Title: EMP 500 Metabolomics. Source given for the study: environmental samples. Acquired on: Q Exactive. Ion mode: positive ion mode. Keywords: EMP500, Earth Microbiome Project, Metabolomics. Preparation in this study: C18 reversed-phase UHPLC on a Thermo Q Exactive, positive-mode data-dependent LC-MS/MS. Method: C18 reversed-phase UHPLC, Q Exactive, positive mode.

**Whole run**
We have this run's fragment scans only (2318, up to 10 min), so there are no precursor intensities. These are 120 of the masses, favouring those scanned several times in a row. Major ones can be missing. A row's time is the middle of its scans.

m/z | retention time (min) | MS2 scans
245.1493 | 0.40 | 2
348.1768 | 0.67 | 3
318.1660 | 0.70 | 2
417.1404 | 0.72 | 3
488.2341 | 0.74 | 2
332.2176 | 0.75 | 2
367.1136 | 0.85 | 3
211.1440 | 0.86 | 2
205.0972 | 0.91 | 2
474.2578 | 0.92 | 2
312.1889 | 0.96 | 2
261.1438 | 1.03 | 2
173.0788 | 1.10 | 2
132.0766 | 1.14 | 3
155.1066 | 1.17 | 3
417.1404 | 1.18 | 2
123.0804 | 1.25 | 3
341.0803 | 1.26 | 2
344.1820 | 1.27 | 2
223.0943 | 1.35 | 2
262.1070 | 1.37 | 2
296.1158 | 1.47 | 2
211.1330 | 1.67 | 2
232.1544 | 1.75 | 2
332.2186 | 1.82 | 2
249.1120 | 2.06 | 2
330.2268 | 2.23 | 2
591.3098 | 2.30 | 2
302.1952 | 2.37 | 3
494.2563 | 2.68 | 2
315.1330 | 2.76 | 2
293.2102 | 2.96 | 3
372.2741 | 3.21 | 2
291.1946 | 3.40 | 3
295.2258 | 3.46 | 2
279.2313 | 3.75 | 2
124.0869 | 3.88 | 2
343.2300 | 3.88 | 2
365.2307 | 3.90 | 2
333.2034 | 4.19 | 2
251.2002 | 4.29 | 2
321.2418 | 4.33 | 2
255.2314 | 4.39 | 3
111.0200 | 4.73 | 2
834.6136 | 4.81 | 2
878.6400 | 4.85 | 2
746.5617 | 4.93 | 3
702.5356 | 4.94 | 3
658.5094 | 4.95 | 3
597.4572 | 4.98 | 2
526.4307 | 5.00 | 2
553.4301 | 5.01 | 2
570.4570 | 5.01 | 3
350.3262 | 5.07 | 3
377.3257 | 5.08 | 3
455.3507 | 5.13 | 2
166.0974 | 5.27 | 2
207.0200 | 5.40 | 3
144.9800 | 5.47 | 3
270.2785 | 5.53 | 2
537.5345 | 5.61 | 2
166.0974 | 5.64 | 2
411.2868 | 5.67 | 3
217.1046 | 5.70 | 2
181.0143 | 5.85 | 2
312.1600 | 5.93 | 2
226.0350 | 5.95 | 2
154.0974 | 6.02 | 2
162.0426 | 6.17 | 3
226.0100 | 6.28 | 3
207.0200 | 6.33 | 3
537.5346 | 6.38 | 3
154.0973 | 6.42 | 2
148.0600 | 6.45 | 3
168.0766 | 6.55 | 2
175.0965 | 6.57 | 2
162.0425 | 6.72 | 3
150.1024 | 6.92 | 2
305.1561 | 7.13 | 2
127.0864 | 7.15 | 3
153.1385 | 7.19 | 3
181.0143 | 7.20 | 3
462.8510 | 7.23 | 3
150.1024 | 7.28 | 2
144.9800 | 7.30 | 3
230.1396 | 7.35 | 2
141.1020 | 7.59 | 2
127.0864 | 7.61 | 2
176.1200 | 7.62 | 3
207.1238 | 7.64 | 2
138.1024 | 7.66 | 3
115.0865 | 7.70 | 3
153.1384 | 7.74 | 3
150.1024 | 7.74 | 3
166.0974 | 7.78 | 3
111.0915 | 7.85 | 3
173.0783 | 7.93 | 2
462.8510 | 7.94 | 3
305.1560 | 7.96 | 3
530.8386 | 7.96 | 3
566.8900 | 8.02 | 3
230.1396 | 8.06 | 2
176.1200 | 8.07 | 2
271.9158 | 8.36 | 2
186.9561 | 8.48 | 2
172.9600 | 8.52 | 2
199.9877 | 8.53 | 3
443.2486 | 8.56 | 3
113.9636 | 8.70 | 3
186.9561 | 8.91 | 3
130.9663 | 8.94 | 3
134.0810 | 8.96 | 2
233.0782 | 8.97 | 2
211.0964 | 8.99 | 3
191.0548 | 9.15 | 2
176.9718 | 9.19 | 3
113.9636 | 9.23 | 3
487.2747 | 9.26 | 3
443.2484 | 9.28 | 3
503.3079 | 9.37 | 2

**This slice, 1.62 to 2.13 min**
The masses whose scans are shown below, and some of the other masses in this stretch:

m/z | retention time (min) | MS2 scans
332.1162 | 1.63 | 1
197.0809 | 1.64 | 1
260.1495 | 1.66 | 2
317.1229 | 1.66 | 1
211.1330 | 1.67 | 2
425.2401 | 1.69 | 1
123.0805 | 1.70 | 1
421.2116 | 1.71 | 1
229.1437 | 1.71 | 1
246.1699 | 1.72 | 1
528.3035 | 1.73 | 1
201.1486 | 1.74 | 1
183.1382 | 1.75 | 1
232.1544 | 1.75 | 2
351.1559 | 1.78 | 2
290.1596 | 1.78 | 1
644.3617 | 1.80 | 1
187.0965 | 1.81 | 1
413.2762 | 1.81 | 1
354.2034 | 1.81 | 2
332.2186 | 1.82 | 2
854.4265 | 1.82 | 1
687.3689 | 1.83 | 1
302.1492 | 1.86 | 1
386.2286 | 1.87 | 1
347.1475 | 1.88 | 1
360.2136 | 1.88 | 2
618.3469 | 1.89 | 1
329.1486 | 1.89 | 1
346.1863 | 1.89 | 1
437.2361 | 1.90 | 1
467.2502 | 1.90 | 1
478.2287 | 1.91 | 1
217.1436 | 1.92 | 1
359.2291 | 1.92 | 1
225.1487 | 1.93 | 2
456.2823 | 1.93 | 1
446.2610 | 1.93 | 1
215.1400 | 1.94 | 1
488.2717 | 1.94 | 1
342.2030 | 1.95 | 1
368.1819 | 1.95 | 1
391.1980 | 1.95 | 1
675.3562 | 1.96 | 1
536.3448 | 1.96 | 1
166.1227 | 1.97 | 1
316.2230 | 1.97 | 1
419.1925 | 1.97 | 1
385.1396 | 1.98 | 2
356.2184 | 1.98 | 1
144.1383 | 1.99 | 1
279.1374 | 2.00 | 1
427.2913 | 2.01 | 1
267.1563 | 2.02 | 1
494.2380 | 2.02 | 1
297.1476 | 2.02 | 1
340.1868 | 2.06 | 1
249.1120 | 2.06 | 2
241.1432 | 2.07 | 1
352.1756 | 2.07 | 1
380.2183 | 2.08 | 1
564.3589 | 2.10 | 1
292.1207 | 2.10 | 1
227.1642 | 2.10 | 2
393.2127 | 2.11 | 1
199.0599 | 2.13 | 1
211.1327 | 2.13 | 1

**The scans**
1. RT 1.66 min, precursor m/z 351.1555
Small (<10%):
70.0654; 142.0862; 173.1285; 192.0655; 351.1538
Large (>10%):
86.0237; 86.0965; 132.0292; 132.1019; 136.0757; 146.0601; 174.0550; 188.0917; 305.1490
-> Likely formula C17H22N2O6 ([M+H]+, ion C17H23N2O6+). Confidence 1.00.
Chance of each structure for C17H22N2O6 [M+H]+: CC(C)CC(NC(CC(=O)c1ccccc1NC=O)C(=O)O)C(=O)O (in silico) (0.20); something else (0.80)
Peaks: 70.0654: C4H8N+; 86.0237: C3H4NO2+; 86.0965: C5H12N+; 132.0292: C4H6NO4+; 132.1019: C6H14NO2+; 136.0757: C8H10NO+; 142.0862: C7H12NO2+; 146.0601: C9H8NO+; 173.1285: C8H17N2O2+ loss of C9H6O4; 174.0550: C10H8NO2+ loss of C7H15NO4; 188.0917: C8H14NO4+ loss of C9H9NO2; 192.0655: C10H10NO3+ loss of C7H13NO3; 305.1490: C16H21N2O4+ loss of CH2O2; 351.1538: C17H23N2O6+ (precursor)

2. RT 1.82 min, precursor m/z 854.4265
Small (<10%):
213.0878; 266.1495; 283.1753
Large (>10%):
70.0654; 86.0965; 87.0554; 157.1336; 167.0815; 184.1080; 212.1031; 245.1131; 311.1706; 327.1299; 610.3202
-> Small ions: 157.1336 C8H17N2O+, 87.0554 C3H7N2O+, 86.0965 C5H12N+, 70.0654 C4H8N+. No formula scored well. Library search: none.

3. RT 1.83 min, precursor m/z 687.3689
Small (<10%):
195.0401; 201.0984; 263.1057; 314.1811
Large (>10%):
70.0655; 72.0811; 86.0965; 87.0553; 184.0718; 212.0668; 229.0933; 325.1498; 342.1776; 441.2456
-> Small ions: 87.0553 C3H7N2O+, 86.0965 C5H12N+, 72.0811 C4H10N+, 70.0655 C4H8N+. No formula scored well. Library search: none.

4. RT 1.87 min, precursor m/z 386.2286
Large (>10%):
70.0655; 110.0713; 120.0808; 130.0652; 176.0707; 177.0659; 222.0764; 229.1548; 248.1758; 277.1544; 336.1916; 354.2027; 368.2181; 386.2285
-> Tentative composition C18H32N3O6+. Confidence 0.69.
Peaks: 70.0655: C4H8N+; 110.0713: C5H8N3+; 120.0808: C8H10N+; 130.0652: C9H8N+; 176.0707: C10H10NO2+; 177.0659: C9H9N2O2+; 229.1548: C11H21N2O3+ loss of C7H11NO3; 248.1758: C14H22N3O+ loss of C4H10O5; 277.1544: C15H21N2O3+; 336.1916: C17H26N3O4+; 354.2027: C17H28N3O5+ loss of CH4O; 368.2181: C18H30N3O5+ loss of H2O; 386.2285: C18H32N3O6+ (precursor)

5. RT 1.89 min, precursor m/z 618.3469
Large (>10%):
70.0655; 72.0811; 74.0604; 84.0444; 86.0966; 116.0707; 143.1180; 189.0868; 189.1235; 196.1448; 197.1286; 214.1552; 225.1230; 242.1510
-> Small ions: 143.1180 C7H15N2O+, 116.0707 C5H10NO2+, 86.0966 C5H12N+, 84.0444 C4H6NO+, 74.0604 C3H8NO+, 72.0811 C4H10N+, 70.0655 C4H8N+. No formula scored well. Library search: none.

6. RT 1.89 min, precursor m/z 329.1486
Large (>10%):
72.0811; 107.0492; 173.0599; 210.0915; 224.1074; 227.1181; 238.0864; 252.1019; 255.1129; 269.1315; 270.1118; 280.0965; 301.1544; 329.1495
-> Tentative composition C18H21N2O4+. Confidence 0.83.
Peaks: 72.0811: C4H10N+; 107.0492: C7H7O+; 173.0599: C11H9O2+ loss of C7H12N2O2; 210.0915: C14H12NO+ loss of C4H9NO3; 224.1074: C15H14NO+ loss of C3H7NO3; 227.1181: C14H15N2O+ loss of C4H6O3; 238.0864: C15H12NO2+ loss of C3H9NO2; 252.1019: C16H14NO2+ loss of C2H7NO2; 255.1129: C15H15N2O2+ loss of C3H6O2; 270.1118: C16H16NO3+ loss of C2H5NO; 280.0965: C17H14NO3+; 301.1544: C17H21N2O3+ loss of CO; 329.1495: C18H21N2O4+ (precursor)

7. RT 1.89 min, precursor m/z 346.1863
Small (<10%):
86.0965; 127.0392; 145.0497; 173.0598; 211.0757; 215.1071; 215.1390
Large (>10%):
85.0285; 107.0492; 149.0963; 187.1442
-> Composition C16H28NO7+; not identified further. Confidence 1.00. Likely class: Fatty Acyls.
Peaks: 85.0285: C4H5O2+; 107.0492: C7H7O+; 127.0392: C6H7O3+; 145.0497: C6H9O4+; 149.0963: C10H13O+ loss of C6H15NO6; 173.0598: C11H9O2+; 215.1071: C14H15O2+

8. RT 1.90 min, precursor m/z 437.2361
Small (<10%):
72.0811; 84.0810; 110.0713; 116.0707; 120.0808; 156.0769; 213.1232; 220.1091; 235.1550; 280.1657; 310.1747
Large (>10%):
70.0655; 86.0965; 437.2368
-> Small ions: 120.0808 C8H10N+, 116.0707 C5H10NO2+, 86.0965 C5H12N+, 84.0810 C5H10N+, 72.0811 C4H10N+, 70.0655 C4H8N+. No formula scored well. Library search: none.

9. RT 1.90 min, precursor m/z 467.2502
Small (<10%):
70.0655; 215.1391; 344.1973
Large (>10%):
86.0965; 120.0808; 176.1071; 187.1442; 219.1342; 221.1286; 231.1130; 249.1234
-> Likely formula C22H34N4O7 ([M+H]+, ion C22H35N4O7+). Confidence 1.00. Likely class: Polypeptides.
Chance of each structure for C22H34N4O7 [M+H]+: CCC(C)C(NC(=O)C(NC(=O)C(N)Cc1ccccc1)C(C)O)C(=O)NC(CO)C(=O)O (in silico) (0.15); something else (0.85)
Peaks: 70.0655: C4H8N+; 86.0965: C5H12N+; 120.0808: C8H10N+; 176.1071: C11H14NO+; 187.1442: C9H19N2O2+; 215.1391: C10H19N2O3+; 219.1342: C9H19N2O4+; 221.1286: C12H17N2O2+; 231.1130: C13H15N2O2+; 249.1234: C13H17N2O3+; 344.1973: C19H26N3O3+ loss of C3H9NO4

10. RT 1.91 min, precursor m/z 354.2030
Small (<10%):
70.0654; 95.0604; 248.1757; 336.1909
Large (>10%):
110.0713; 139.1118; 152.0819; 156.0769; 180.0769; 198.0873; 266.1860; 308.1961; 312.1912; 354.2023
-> Likely formula C17H27N3O5 ([M+H]+, ion C17H28N3O5+). Confidence 0.94. Likely class: Carboxylic acids and derivatives.
Peaks: 70.0654: C4H8N+; 95.0604: C5H7N2+; 110.0713: C5H8N3+; 139.1118: C9H15O+; 152.0819: C7H10N3O+; 156.0769: C6H10N3O2+ loss of C11H18O3; 180.0769: C8H10N3O2+ loss of C9H18O3; 198.0873: C8H12N3O3+ loss of C9H16O2; 248.1757: C14H22N3O+ loss of C3H6O4; 266.1860: C14H24N3O2+ loss of C3H4O3; 308.1961: C16H26N3O3+ loss of CH2O2; 312.1912: C15H26N3O4+ loss of C2H2O; 336.1909: C17H26N3O4+ loss of H2O; 354.2023: C17H28N3O5+ (precursor)

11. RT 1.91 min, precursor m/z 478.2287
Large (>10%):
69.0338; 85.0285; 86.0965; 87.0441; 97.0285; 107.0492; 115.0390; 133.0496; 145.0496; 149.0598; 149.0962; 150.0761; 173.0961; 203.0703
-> Tentatively CC(CCc1ccc(O)cc1)OC1OC(COC2OCC(O)(CO)C2O)C(O)C(O)C1O or a related isomer (C21H32O11, [M+NH4]+). Confidence 0.62. Likely class: Fatty Acyls.
Peaks: 69.0338: C4H5O+; 85.0285: C4H5O2+; 87.0441: C4H7O2+; 97.0285: C5H5O2+; 107.0492: C7H7O+; 115.0390: C5H7O3+; 133.0496: C5H9O4+; 145.0496: C6H9O4+; 149.0598: C9H9O2+; 149.0962: C10H13O+; 150.0761: C5H12NO4+; 173.0961: C12H13O+; 203.0703: C12H11O3+

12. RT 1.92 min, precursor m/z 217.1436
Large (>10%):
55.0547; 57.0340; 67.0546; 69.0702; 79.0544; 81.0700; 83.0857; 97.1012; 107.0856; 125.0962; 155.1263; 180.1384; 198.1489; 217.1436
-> Tentatively the lipid MG 8:0;O (C11H22O5, [M+H-H2O]+). Confidence 0.75.
Peaks: 55.0547: C4H7+ loss of C7H14O4; 57.0340: C3H5O+ loss of C8H16O3; 67.0546: C5H7+ loss of C6H14O4; 69.0702: C5H9+ loss of C6H12O4; 79.0544: C6H7+; 81.0700: C6H9+ loss of C5H12O4; 83.0857: C6H11+ loss of C5H10O4; 97.1012: C7H13+ loss of C4H8O4; 107.0856: C8H11+; 125.0962: C8H13O+ loss of C3H8O3; 217.1436: C11H21O4+ (precursor)

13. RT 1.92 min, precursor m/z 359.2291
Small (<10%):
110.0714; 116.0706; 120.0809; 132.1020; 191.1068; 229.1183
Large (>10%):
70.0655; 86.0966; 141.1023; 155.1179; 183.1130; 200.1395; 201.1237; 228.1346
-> Tentatively Asn-Leu-Ile, CCC(C)C(NC(=O)C(CC(C)C)NC(=O)C(N)CC(N)=O)C(=O)O or a related isomer (C16H30N4O5, [M+H]+). Confidence 0.52. Likely class: Polypeptides.
Peaks: 70.0655: C4H8N+; 86.0966: C5H12N+; 110.0714: C5H8N3+; 116.0706: C5H10NO2+; 120.0809: C8H10N+; 132.1020: C6H14NO2+; 141.1023: C7H13N2O+; 155.1179: C8H15N2O+; 183.1130: C9H15N2O2+ loss of C7H16N2O3; 191.1068: C12H15O2+; 200.1395: C9H18N3O2+ loss of C7H13NO3; 201.1237: C9H17N2O3+ loss of C7H14N2O2; 228.1346: C10H18N3O3+ loss of C6H13NO2; 229.1183: C10H17N2O4+ loss of C6H14N2O

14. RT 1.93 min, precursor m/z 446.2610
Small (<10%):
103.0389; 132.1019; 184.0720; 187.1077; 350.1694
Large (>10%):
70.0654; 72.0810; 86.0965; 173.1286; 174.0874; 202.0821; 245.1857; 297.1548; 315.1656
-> Likely formula C19H35N5O7 ([M+H]+, ion C19H36N5O7+). Confidence 0.88. Likely class: Polypeptides.
Peaks: 70.0654: C4H8N+; 72.0810: C4H10N+; 86.0965: C5H12N+; 103.0389: C4H7O3+; 132.1019: C6H14NO2+; 173.1286: C8H17N2O2+; 174.0874: C6H12N3O3+; 184.0720: C7H10N3O3+; 187.1077: C8H15N2O3+; 202.0821: C7H12N3O4+; 245.1857: C12H25N2O3+; 297.1548: C13H21N4O4+ loss of C6H15NO3; 315.1656: C13H23N4O5+ loss of C6H13NO2; 350.1694: C17H24N3O5+

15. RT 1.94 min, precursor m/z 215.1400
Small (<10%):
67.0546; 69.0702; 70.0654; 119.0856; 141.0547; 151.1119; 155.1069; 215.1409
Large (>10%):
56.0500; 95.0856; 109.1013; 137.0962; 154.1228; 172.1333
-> [M+H]+ of C10H18N2O3, probably Dethiobiotin, CC1NC(=O)NC1CCCCCC(=O)O. Confidence 0.77.
Chance of each structure for C10H18N2O3 [M+H]+: Dethiobiotin, CC1NC(=O)NC1CCCCCC(=O)O (0.77); something else (0.23)
Peaks: 56.0500: C3H6N+ loss of C7H13NO3; 67.0546: C5H7+ loss of C5H12N2O3; 69.0702: C5H9+ loss of C5H10N2O3; 70.0654: C4H8N+ loss of C6H11NO3; 95.0856: C7H11+ loss of C3H8N2O3; 109.1013: C8H13+ loss of C2H6N2O3; 119.0856: C9H11+; 137.0962: C9H13O+ loss of CH6N2O2; 141.0547: C7H9O3+ loss of C3H10N2; 154.1228: C9H16NO+ loss of CH3NO2; 155.1069: C9H15O2+ loss of CH4N2O; 172.1333: C9H18NO2+ loss of HNCO; 215.1409: C10H19N2O3+ (precursor)

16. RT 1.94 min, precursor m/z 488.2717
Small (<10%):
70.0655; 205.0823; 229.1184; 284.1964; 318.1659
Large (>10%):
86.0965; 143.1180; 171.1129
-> Likely formula C21H37N5O8 ([M+H]+, ion C21H38N5O8+). A better scan would help confirm this. Confidence 0.83.
Peaks: 70.0655: C4H8N+; 86.0965: C5H12N+; 143.1180: C7H15N2O+; 171.1129: C8H15N2O2+; 205.0823: C7H13N2O5+; 229.1184: C10H17N2O4+; 284.1964: C14H26N3O3+; 318.1659: C13H24N3O6+ loss of C8H14N2O2

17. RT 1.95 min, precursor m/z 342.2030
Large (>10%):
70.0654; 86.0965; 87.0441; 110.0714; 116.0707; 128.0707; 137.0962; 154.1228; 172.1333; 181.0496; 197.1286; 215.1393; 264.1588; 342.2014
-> Tentative composition C16H28N3O5+. This ion alone may not settle the call. Confidence 0.56.
Peaks: 70.0654: C4H8N+; 86.0965: C5H12N+; 87.0441: C4H7O2+; 110.0714: C5H8N3+; 116.0707: C5H10NO2+; 128.0707: C6H10NO2+; 137.0962: C9H13O+; 154.1228: C9H16NO+ loss of C7H12N2O4; 172.1333: C9H18NO2+ loss of C7H10N2O3; 181.0496: C9H9O4+ loss of C7H19N3O; 197.1286: C10H17N2O2+ loss of C6H11NO3; 215.1393: C10H19N2O3+ loss of C6H9NO2; 264.1588: C15H22NO3+ loss of CH6N2O2; 342.2014: C16H28N3O5+ (precursor)

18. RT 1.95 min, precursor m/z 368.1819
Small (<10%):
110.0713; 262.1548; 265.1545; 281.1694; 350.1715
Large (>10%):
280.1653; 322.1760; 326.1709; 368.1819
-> Tentative composition C17H26N3O6+. Confidence 0.61.
Peaks: 110.0713: C5H8N3+; 262.1548: C14H20N3O2+ loss of C3H6O4; 265.1545: C14H21N2O3+ loss of C3H5NO3; 280.1653: C14H22N3O3+ loss of C3H4O3; 322.1760: C16H24N3O4+ loss of CH2O2; 326.1709: C15H24N3O5+ loss of C2H2O; 350.1715: C17H24N3O5+ loss of H2O; 368.1819: C17H26N3O6+ (precursor)

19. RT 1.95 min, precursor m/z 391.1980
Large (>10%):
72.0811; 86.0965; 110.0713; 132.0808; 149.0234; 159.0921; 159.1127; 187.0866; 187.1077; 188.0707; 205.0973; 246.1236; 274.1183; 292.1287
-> Likely formula C19H26N4O5 ([M+H]+, ion C19H27N4O5+). Confidence 0.98.
Chance of each structure for C19H26N4O5 [M+H]+: CC(C)C(N)C(=O)NC(CO)C(=O)NC(Cc1c[nH]c2ccccc12)C(=O)O (0.49); something else (0.51)
Peaks: 72.0811: C4H10N+; 86.0965: C5H12N+; 110.0713: C5H8N3+; 132.0808: C9H10N+; 149.0234: C8H5O3+; 159.0921: C10H11N2+; 159.1127: C7H15N2O2+; 187.0866: C11H11N2O+; 187.1077: C8H15N2O3+; 188.0707: C11H10NO2+; 205.0973: C11H13N2O2+ loss of C8H14N2O3; 246.1236: C13H16N3O2+ loss of C6H11NO3; 274.1183: C14H16N3O3+ loss of C5H11NO2; 292.1287: C14H18N3O4+ loss of C5H9NO

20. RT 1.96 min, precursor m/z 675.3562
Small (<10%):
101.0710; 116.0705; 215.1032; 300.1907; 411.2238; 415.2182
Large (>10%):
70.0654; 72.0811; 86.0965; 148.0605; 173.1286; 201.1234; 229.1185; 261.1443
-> Tentative composition C29H51N6O12+. Confidence 0.58.
Chance of each structure for C29H50N6O12 [M+H]+: CC(C)CC(NC(=O)C(N)CC(=O)O)C(=O)NC(CCC(=O)O)C(=O)NC(C(=O)NC(C(=O)NC(C(=O)O)C(C)O)C(C)C)C(C)C (0.21); CCC(C)C(NC(=O)C(N)CO)C(=O)NC(C(=O)NC(C(=O)NC(CCC(=O)O)C(=O)NC(CC(=O)O)C(=O)O)C(C)C)C(C)CC (in silico) (0.04); something else (0.75)
Peaks: 70.0654: C4H8N+; 72.0811: C4H10N+; 86.0965: C5H12N+; 101.0710: C4H9N2O+; 116.0705: C5H10NO2+; 148.0605: C5H10NO4+; 173.1286: C8H17N2O2+; 201.1234: C9H17N2O3+; 300.1907: C14H26N3O4+

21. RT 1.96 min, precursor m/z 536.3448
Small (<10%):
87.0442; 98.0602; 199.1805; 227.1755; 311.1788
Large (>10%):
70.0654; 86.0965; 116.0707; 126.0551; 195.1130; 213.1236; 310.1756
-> Likely formula C27H45N5O6 ([M+H]+, ion C27H46N5O6+). Confidence 0.73. Likely class: Polypeptides.
Peaks: 70.0654: C4H8N+; 86.0965: C5H12N+; 87.0442: C4H7O2+; 98.0602: C5H8NO+; 116.0707: C5H10NO2+; 126.0551: C6H8NO2+; 195.1130: C10H15N2O2+; 199.1805: C11H23N2O+; 213.1236: C10H17N2O3+; 227.1755: C12H23N2O2+; 310.1756: C15H24N3O4+

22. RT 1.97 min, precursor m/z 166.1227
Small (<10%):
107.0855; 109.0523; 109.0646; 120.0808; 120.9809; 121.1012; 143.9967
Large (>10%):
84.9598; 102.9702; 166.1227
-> Composition C10H16NO+; not identified further.

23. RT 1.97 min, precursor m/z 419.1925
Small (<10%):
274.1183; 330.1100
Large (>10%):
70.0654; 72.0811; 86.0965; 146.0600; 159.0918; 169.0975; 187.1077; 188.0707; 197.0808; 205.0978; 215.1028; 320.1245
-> Tentatively CC(C)C(N)C(=O)NC(CC(=O)O)C(=O)NC(Cc1c[nH]c2ccccc12)C(=O)O or a related isomer (C20H26N4O6, [M+H]+). Confidence 0.52. Likely class: Polypeptides.
Chance of each structure for C20H26N4O6 [M+H]+: CC(C)C(N)C(=O)NC(CC(=O)O)C(=O)NC(Cc1c[nH]c2ccccc12)C(=O)O (0.42); something else (0.58)
Peaks: 70.0654: C4H8N+; 72.0811: C4H10N+; 86.0965: C5H12N+; 146.0600: C9H8NO+; 159.0918: C10H11N2+; 169.0975: C8H13N2O2+; 187.1077: C8H15N2O3+; 188.0707: C11H10NO2+; 197.0808: C10H13O4+; 205.0978: C11H13N2O2+; 215.1028: C9H15N2O4+; 274.1183: C14H16N3O3+ loss of C6H11NO3; 320.1245: C15H18N3O5+ loss of C5H9NO

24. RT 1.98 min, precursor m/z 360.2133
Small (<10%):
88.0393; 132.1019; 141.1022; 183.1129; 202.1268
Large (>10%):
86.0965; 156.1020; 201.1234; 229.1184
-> Likely formula C16H29N3O6 ([M+H]+, ion C16H30N3O6+). Confidence 0.97.
Chance of each structure for C16H29N3O6 [M+H]+: Ile-Asp-Ile, CCC(C)C(N)C(=O)NC(CC(=O)O)C(=O)NC(C(=O)O)C(C)CC (0.13); Leu-Asp-Ile, CCC(C)C(NC(=O)C(CC(=O)O)NC(=O)C(N)CC(C)C)C(=O)O (0.08); Ile-Asp-Leu, CCC(C)C(N)C(=O)NC(CC(=O)O)C(=O)NC(CC(C)C)C(=O)O (0.06); Leu-Asp-Leu, CC(C)CC(N)C(=O)NC(CC(=O)O)C(=O)NC(CC(C)C)C(=O)O (0.06); something else (0.67)
Peaks: 86.0965: C5H12N+; 88.0393: C3H6NO2+; 132.1019: C6H14NO2+; 141.1022: C7H13N2O+; 156.1020: C8H14NO2+; 183.1129: C9H15N2O2+ loss of C7H15NO4; 201.1234: C9H17N2O3+ loss of C7H13NO3; 229.1184: C10H17N2O4+ loss of C6H13NO2

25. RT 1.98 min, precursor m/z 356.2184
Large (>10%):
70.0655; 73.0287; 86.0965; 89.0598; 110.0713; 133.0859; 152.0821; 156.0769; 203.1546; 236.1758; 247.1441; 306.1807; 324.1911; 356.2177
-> Tentative composition C17H30N3O5+. Confidence 0.57.
Chance of each structure for C17H29N3O5 [M+H]+: N(alpha)-acetyl-N(tele)-(1,4-dihydroxynonan-3-yl)-histidine, CCCCCC(O)C(CCO)n1cnc(CC(NC(C)=O)C(=O)O)c1 (0.31); something else (0.69)
Peaks: 70.0655: C4H8N+; 73.0287: C3H5O2+; 86.0965: C5H12N+; 110.0713: C5H8N3+; 152.0821: C7H10N3O+; 156.0769: C6H10N3O2+; 203.1546: C13H19N2+ loss of C4H11NO5; 236.1758: C13H22N3O+ loss of C4H8O4; 247.1441: C14H19N2O2+; 306.1807: C16H24N3O3+; 324.1911: C16H26N3O4+ loss of CH4O; 356.2177: C17H30N3O5+ (precursor)

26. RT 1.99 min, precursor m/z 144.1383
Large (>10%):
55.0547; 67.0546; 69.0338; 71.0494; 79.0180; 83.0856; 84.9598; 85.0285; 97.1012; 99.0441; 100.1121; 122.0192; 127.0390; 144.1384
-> Likely formula C8H17NO ([M+H]+, ion C8H18NO+).

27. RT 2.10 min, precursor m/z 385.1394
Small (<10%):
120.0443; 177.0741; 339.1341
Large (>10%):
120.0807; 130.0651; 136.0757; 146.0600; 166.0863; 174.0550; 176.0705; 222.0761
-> Tentative composition C20H21N2O6+. Confidence 0.71.
Peaks: 120.0443: C7H6NO+; 120.0807: C8H10N+; 130.0651: C9H8N+; 136.0757: C8H10NO+; 146.0600: C9H8NO+; 166.0863: C9H12NO2+; 174.0550: C10H8NO2+; 176.0705: C10H10NO2+; 222.0761: C11H12NO4+ loss of C9H9NO2; 339.1341: C19H19N2O4+ loss of CH2O2

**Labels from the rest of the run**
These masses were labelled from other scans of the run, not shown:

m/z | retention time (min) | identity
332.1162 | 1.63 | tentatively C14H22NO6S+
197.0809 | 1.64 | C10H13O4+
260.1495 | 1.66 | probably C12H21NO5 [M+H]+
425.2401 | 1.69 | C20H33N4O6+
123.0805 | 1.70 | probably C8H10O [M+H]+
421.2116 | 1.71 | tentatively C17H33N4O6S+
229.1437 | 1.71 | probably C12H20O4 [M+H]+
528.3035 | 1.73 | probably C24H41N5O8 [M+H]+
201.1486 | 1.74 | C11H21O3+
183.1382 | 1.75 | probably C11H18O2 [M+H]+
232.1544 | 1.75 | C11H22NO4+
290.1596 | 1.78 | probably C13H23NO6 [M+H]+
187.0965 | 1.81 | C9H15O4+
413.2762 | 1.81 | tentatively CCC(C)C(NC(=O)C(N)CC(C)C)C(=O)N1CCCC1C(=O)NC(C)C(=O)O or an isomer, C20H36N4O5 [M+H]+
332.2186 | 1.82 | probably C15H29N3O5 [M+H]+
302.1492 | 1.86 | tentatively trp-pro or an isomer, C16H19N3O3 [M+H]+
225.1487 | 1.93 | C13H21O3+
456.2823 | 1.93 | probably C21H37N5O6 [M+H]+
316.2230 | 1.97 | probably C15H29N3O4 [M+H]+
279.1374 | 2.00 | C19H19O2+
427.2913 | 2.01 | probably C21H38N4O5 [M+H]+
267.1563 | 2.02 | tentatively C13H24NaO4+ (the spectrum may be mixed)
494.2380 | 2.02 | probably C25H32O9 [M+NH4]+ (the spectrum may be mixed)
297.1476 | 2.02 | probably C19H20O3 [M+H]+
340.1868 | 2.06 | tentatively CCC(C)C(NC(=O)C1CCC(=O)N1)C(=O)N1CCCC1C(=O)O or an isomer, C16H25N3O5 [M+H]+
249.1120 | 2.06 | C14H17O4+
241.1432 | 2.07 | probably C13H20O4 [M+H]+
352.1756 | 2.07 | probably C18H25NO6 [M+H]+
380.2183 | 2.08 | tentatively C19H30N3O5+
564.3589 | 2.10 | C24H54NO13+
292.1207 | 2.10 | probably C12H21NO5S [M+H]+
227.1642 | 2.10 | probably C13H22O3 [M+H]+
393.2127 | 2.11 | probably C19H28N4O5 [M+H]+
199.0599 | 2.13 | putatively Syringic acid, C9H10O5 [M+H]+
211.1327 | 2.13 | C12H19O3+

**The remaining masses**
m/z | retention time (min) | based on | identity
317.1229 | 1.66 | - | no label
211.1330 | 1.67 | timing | probably [M+H-H2O]+ of the molecule that gives 229.1437 (C12H20O4)
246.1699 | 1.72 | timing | probably [M+NH4]+ of the molecule that gives 229.1437 (C12H20O4)
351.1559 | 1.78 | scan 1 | probably C17H22N2O6 [M+H]+
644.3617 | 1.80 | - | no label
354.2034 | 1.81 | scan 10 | probably C17H27N3O5 [M+H]+
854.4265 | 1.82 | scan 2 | no label
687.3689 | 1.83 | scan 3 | no label
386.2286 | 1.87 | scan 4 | tentatively C18H32N3O6+
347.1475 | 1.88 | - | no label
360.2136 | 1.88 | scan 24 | probably C16H29N3O6 [M+H]+
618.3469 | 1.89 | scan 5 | no label
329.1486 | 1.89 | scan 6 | tentatively C18H21N2O4+
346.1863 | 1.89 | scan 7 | C16H28NO7+
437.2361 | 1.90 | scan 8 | no label
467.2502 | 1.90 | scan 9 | probably C22H34N4O7 [M+H]+
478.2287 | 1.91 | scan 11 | tentatively CC(CCc1ccc(O)cc1)OC1OC(COC2OCC(O)(CO)C2O)C(O)C(O)C1O or an isomer, C21H32O11 [M+NH4]+
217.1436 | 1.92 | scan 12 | tentatively MG 8:0;O, C11H22O5 [M+H-H2O]+
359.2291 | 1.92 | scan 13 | tentatively Asn-Leu-Ile or an isomer, C16H30N4O5 [M+H]+
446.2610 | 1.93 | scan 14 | probably C19H35N5O7 [M+H]+
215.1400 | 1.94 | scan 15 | likely Dethiobiotin, C10H18N2O3 [M+H]+
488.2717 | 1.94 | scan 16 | probably C21H37N5O8 [M+H]+
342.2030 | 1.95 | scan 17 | tentatively C16H28N3O5+
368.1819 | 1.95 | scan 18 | tentatively C17H26N3O6+
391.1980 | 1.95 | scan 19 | probably C19H26N4O5 [M+H]+
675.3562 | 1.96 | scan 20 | tentatively C29H51N6O12+
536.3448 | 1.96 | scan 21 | probably C27H45N5O6 [M+H]+
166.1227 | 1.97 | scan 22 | probably C10H16NO+
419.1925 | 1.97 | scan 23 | tentatively CC(C)C(N)C(=O)NC(CC(=O)O)C(=O)NC(Cc1c[nH]c2ccccc12)C(=O)O or an isomer, C20H26N4O6 [M+H]+
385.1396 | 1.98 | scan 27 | tentatively C20H21N2O6+
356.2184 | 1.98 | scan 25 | tentatively C17H30N3O5+
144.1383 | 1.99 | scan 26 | probably C8H17NO [M+H]+

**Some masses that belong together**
- At 1.71 min, 3 masses probably come from one molecule, C12H20O4: 229.1437 [M+H]+, 246.1699 [M+NH4]+ and 211.1330 [M+H-H2O]+.